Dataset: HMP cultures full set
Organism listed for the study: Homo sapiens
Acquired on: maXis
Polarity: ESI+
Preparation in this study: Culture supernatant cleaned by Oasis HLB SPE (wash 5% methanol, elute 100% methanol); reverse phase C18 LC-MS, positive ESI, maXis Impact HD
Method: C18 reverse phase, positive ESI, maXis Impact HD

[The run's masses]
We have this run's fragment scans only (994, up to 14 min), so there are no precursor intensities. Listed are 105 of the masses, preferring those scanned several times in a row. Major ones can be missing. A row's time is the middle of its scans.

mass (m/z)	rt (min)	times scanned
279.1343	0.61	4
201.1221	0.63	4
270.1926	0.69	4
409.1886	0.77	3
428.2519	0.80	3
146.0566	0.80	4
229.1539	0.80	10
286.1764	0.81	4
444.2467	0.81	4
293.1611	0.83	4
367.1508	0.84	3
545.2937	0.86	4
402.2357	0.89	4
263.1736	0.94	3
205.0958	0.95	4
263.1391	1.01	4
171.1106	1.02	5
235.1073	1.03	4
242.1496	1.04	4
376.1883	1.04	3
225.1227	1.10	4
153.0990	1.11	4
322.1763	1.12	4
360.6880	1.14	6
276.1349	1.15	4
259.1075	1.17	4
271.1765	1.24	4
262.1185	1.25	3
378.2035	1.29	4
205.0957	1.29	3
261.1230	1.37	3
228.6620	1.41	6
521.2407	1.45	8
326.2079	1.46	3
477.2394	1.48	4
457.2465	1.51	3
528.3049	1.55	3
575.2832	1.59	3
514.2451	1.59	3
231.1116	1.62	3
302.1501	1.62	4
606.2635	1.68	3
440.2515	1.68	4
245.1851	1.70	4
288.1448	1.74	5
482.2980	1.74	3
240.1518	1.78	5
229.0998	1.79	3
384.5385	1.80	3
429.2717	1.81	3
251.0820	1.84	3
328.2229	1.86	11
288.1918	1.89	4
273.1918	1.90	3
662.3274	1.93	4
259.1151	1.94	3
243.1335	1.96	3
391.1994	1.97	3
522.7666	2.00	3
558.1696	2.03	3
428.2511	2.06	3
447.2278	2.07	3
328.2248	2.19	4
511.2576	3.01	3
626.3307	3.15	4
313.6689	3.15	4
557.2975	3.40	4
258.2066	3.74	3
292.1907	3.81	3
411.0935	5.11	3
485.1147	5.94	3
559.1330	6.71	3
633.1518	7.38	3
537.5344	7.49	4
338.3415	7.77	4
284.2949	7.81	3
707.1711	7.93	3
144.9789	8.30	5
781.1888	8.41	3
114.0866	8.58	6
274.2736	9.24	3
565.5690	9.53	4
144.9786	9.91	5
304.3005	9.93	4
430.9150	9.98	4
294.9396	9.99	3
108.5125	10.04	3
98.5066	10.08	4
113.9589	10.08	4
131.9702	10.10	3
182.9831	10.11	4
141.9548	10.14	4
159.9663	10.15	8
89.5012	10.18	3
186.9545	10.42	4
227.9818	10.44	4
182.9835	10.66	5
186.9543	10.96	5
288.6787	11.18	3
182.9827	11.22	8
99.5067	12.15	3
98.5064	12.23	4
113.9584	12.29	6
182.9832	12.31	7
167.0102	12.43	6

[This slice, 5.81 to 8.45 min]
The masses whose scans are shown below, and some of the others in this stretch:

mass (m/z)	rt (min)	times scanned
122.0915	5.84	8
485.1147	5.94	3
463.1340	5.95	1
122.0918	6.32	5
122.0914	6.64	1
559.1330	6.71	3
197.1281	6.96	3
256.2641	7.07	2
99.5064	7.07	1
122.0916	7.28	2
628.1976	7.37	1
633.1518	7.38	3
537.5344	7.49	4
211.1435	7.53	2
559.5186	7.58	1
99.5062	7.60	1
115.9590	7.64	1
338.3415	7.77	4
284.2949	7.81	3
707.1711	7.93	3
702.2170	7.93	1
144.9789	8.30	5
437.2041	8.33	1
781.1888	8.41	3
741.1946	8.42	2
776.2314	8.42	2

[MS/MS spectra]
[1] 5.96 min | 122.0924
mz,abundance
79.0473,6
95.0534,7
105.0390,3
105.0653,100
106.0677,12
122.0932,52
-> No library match. Candidate ion formulas, none certain: C3H12N3O2+, score 0.73. Top candidate: [M+H]+ of C3H11N3O2. Precursor loses NH3 to 105.0653.

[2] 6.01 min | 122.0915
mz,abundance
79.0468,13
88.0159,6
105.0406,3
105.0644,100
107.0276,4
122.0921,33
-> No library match. Candidate ion formulas, none certain: C3H12N3O2+, score 0.70. Top candidate: [M+H]+ of C3H11N3O2. Precursor loses NH3 to 105.0644. Low-mass fragments fit 105.0644 C3H9N2O2+.

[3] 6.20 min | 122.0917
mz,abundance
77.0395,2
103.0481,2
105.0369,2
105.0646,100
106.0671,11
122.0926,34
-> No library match. Candidate ion formulas, none certain: C3H12N3O2+, score 0.74. Top candidate: [M+H]+ of C3H11N3O2. Precursor loses NH3 to 105.0646. Low-mass fragments fit 105.0646 C3H9N2O2+.

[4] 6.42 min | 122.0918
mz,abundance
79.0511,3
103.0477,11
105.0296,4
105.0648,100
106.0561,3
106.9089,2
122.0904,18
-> Ion formula probably C3H12N3O2+. This scan alone may not settle the call.
Peak formulas, by exact mass: 105.0648: C3H9N2O2+

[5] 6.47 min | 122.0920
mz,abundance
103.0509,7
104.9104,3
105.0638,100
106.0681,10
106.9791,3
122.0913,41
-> Ion formula probably C3H12N3O2+. This scan alone may not settle the call.

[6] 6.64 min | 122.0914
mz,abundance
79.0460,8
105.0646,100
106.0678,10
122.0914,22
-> Ion formula probably C3H12N3O2+. This scan alone may not settle the call.
Peak formulas, by exact mass: 105.0646: C3H9N2O2+; 122.0914: C3H12N3O2+ (precursor)

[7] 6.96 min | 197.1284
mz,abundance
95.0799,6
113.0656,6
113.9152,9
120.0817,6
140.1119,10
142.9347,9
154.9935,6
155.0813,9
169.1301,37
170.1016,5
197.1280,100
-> Ion C10H17N2O2+, likely [M+H]+ of C10H16N2O2; structure open.

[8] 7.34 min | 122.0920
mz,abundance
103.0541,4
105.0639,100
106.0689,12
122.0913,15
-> Ion formula probably C3H12N3O2+. This scan alone may not settle the call.

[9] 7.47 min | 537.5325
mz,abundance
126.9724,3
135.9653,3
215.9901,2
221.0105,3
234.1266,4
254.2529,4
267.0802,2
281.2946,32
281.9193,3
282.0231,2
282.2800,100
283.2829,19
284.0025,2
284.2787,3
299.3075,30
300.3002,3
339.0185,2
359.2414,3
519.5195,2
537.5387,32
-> [M+H]+ of C34H68N2O2; a weak lead is N-[2-(hexadecanoylamino)ethyl]hexadecanamide, CCCCCCCCCCCCCCCC(=O)NCCNC(=O)CCCCCCCCCCCCCCC or something close to it. This scan alone may not settle the call.
Peak formulas, by exact mass: 281.2946: C18H37N2+; 282.2800: C18H36NO+; 537.5387: C34H69N2O2+ (precursor)

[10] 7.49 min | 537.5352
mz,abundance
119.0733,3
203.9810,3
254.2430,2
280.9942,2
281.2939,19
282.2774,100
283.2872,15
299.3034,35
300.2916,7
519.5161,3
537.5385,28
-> [M+H]+ of C34H68N2O2; a weak lead is N-[2-(hexadecanoylamino)ethyl]hexadecanamide, CCCCCCCCCCCCCCCC(=O)NCCNC(=O)CCCCCCCCCCCCCCC or something close to it.
Peak formulas, by exact mass: 281.2939: C18H37N2+; 282.2774: C18H36NO+; 299.3034: C18H39N2O+; 537.5385: C34H69N2O2+ (precursor)

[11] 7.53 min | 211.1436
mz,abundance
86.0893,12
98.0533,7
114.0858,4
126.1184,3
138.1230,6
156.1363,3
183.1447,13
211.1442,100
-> Ion C11H19N2O2+, likely [M+H]+ of C11H18N2O2; structure open.

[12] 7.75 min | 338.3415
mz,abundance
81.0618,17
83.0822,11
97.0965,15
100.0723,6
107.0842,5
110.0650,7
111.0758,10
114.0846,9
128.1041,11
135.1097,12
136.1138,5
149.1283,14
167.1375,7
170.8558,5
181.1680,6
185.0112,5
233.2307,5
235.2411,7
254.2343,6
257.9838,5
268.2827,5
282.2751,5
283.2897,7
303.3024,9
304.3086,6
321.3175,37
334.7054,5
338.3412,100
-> The ion is C22H44NO+.

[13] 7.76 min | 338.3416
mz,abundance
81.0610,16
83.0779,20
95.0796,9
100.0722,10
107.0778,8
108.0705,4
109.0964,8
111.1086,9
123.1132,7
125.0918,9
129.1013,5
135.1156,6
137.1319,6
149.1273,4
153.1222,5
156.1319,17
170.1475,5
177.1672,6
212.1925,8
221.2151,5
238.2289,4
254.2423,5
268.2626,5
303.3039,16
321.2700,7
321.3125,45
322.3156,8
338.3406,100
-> Ion formula probably C22H44NO+.

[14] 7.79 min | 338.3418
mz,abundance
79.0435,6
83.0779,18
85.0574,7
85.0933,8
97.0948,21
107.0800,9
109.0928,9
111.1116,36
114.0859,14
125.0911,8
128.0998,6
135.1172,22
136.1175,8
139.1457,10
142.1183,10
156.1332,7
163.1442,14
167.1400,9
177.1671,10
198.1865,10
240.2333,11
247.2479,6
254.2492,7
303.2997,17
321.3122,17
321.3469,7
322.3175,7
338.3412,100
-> Ion formula probably C22H44NO+.

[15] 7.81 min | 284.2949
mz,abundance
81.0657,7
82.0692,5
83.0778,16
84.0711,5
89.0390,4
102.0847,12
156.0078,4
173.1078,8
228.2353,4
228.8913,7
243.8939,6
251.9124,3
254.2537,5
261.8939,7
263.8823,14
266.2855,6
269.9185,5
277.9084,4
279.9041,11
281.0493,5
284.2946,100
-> The ion is C18H38NO+.

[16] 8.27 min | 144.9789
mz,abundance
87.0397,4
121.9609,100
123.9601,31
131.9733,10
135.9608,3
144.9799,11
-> Reads as inorganic or metal-containing ion. This scan alone may not settle the call.

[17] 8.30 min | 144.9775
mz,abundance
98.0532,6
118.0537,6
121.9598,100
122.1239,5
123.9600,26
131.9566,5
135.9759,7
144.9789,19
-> Reads as inorganic or metal-containing ion. This scan alone may not settle the call.

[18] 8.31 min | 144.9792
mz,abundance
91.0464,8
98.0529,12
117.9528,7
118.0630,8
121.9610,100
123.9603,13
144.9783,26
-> Reads as inorganic or metal-containing ion.

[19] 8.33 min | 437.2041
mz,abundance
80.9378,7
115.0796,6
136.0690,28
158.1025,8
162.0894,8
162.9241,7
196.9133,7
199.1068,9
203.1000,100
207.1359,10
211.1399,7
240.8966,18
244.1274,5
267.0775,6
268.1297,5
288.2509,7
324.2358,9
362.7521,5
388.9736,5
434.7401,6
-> Ion formula probably C20H29N4O7+. This scan alone may not settle the call.

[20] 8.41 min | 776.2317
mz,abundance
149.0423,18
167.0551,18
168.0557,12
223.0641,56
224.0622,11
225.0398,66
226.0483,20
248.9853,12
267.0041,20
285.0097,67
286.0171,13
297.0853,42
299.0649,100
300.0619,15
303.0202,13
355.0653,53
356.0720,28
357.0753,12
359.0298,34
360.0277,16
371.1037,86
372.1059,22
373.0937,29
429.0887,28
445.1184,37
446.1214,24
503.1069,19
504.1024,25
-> Reads as siloxane background ion. This scan alone may not settle the call.

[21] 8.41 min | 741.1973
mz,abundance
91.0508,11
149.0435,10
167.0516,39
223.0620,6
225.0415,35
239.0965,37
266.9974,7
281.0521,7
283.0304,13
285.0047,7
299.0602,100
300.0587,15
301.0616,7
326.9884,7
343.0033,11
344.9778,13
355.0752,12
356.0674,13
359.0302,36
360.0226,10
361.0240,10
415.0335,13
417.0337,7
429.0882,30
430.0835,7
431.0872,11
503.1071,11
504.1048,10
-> Reads as siloxane background ion. This scan alone may not settle the call.

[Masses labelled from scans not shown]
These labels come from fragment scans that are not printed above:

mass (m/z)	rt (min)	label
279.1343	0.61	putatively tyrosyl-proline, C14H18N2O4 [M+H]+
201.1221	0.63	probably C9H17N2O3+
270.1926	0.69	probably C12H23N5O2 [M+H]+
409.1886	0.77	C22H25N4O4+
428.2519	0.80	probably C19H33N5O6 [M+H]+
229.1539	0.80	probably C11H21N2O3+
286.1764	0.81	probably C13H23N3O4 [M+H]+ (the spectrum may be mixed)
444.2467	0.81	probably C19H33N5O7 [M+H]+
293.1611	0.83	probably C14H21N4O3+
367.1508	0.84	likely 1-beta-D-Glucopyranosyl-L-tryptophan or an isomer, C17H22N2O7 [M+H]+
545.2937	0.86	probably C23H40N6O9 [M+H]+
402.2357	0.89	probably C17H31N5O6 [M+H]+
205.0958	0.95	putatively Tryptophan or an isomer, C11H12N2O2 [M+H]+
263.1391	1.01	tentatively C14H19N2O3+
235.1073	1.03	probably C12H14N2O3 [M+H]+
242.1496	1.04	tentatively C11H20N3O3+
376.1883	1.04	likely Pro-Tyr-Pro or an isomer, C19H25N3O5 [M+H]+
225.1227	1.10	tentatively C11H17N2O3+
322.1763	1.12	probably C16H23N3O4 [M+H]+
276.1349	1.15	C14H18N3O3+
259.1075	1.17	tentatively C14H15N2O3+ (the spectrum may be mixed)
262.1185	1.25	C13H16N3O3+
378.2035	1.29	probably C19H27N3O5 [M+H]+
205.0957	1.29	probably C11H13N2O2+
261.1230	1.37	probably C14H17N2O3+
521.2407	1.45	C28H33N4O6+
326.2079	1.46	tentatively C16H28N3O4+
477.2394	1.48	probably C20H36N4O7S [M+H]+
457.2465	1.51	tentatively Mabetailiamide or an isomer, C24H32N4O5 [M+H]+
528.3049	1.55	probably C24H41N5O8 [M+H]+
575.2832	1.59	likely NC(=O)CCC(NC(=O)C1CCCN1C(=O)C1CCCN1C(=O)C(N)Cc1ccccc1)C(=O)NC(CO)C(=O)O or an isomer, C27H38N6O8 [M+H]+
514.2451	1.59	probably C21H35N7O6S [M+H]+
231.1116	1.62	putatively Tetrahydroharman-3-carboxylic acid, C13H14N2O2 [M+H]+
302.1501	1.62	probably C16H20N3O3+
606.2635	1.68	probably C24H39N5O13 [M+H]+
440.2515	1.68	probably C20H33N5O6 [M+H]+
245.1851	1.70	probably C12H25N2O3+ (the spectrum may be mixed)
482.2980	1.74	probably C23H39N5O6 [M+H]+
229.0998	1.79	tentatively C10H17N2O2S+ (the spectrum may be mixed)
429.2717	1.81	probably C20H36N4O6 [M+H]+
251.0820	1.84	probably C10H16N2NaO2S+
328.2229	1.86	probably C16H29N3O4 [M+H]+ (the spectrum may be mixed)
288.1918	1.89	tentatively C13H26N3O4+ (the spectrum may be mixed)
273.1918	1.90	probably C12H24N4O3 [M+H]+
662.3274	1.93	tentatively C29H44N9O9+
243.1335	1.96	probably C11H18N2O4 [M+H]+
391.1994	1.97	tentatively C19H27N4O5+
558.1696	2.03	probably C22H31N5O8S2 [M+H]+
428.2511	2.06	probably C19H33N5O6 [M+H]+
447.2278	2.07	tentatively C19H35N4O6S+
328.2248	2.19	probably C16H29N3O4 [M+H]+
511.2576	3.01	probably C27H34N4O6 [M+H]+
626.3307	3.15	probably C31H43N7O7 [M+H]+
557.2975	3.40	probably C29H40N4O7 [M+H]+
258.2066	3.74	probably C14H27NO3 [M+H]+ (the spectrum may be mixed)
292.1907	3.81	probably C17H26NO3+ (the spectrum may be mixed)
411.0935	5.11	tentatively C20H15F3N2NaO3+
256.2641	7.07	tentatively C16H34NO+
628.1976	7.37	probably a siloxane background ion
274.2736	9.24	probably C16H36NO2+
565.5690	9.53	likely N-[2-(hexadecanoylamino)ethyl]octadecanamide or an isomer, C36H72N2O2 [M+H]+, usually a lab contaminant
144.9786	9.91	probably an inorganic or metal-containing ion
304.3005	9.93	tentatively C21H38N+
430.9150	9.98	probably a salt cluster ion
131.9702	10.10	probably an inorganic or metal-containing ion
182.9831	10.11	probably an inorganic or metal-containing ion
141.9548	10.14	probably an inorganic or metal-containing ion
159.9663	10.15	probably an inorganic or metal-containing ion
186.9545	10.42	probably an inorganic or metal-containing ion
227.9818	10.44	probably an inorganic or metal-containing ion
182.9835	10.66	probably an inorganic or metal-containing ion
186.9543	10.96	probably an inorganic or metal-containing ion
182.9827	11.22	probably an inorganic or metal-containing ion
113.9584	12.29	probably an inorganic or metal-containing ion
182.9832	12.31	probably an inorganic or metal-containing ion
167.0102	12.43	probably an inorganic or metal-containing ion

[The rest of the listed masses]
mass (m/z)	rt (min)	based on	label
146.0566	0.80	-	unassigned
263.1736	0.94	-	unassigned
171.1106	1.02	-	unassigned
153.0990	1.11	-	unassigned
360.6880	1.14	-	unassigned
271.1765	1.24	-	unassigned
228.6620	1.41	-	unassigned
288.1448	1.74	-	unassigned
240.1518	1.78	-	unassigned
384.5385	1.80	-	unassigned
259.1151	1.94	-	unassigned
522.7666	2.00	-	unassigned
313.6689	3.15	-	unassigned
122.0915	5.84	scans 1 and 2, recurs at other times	unassigned (perhaps background, or a peak's tail)
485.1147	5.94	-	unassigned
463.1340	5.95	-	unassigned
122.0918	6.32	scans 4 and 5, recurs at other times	tentatively C3H12N3O2+ (perhaps background, or a peak's tail)
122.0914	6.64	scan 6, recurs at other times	tentatively C3H12N3O2+ (perhaps background, or a peak's tail)
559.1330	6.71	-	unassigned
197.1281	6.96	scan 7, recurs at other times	probably C10H16N2O2 [M+H]+ (perhaps background, or a peak's tail)
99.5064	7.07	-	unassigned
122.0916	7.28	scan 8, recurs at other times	tentatively C3H12N3O2+ (perhaps background, or a peak's tail)
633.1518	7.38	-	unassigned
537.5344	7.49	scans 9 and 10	tentatively N-[2-(hexadecanoylamino)ethyl]hexadecanamide or an isomer, C34H68N2O2 [M+H]+, usually a lab contaminant
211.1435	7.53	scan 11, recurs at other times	probably C11H18N2O2 [M+H]+ (perhaps background, or a peak's tail)
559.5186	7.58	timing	probably [M+Na]+ of the molecule that gives 537.5344 (tentatively N-[2-(hexadecanoylamino)ethyl]hexadecanamide or an isomer), usually a lab contaminant
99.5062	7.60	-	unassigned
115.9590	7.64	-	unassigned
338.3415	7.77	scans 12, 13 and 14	probably C22H44NO+
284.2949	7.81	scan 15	probably C18H38NO+
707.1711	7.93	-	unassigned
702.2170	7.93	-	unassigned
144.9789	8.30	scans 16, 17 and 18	probably an inorganic or metal-containing ion
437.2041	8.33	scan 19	tentatively C20H29N4O7+
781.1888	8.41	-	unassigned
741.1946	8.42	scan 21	probably a siloxane background ion
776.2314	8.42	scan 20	probably a siloxane background ion
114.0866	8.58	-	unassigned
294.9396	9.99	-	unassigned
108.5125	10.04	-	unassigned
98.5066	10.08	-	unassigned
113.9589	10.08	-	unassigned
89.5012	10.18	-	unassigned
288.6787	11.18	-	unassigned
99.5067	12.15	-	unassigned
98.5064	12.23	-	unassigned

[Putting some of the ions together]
- At 7.49 min, 2 masses probably come from one molecule, tentatively N-[2-(hexadecanoylamino)ethyl]hexadecanamide or an isomer (C34H68N2O2), usually a lab contaminant: 537.5344 [M+H]+ and 559.5186 [M+Na]+.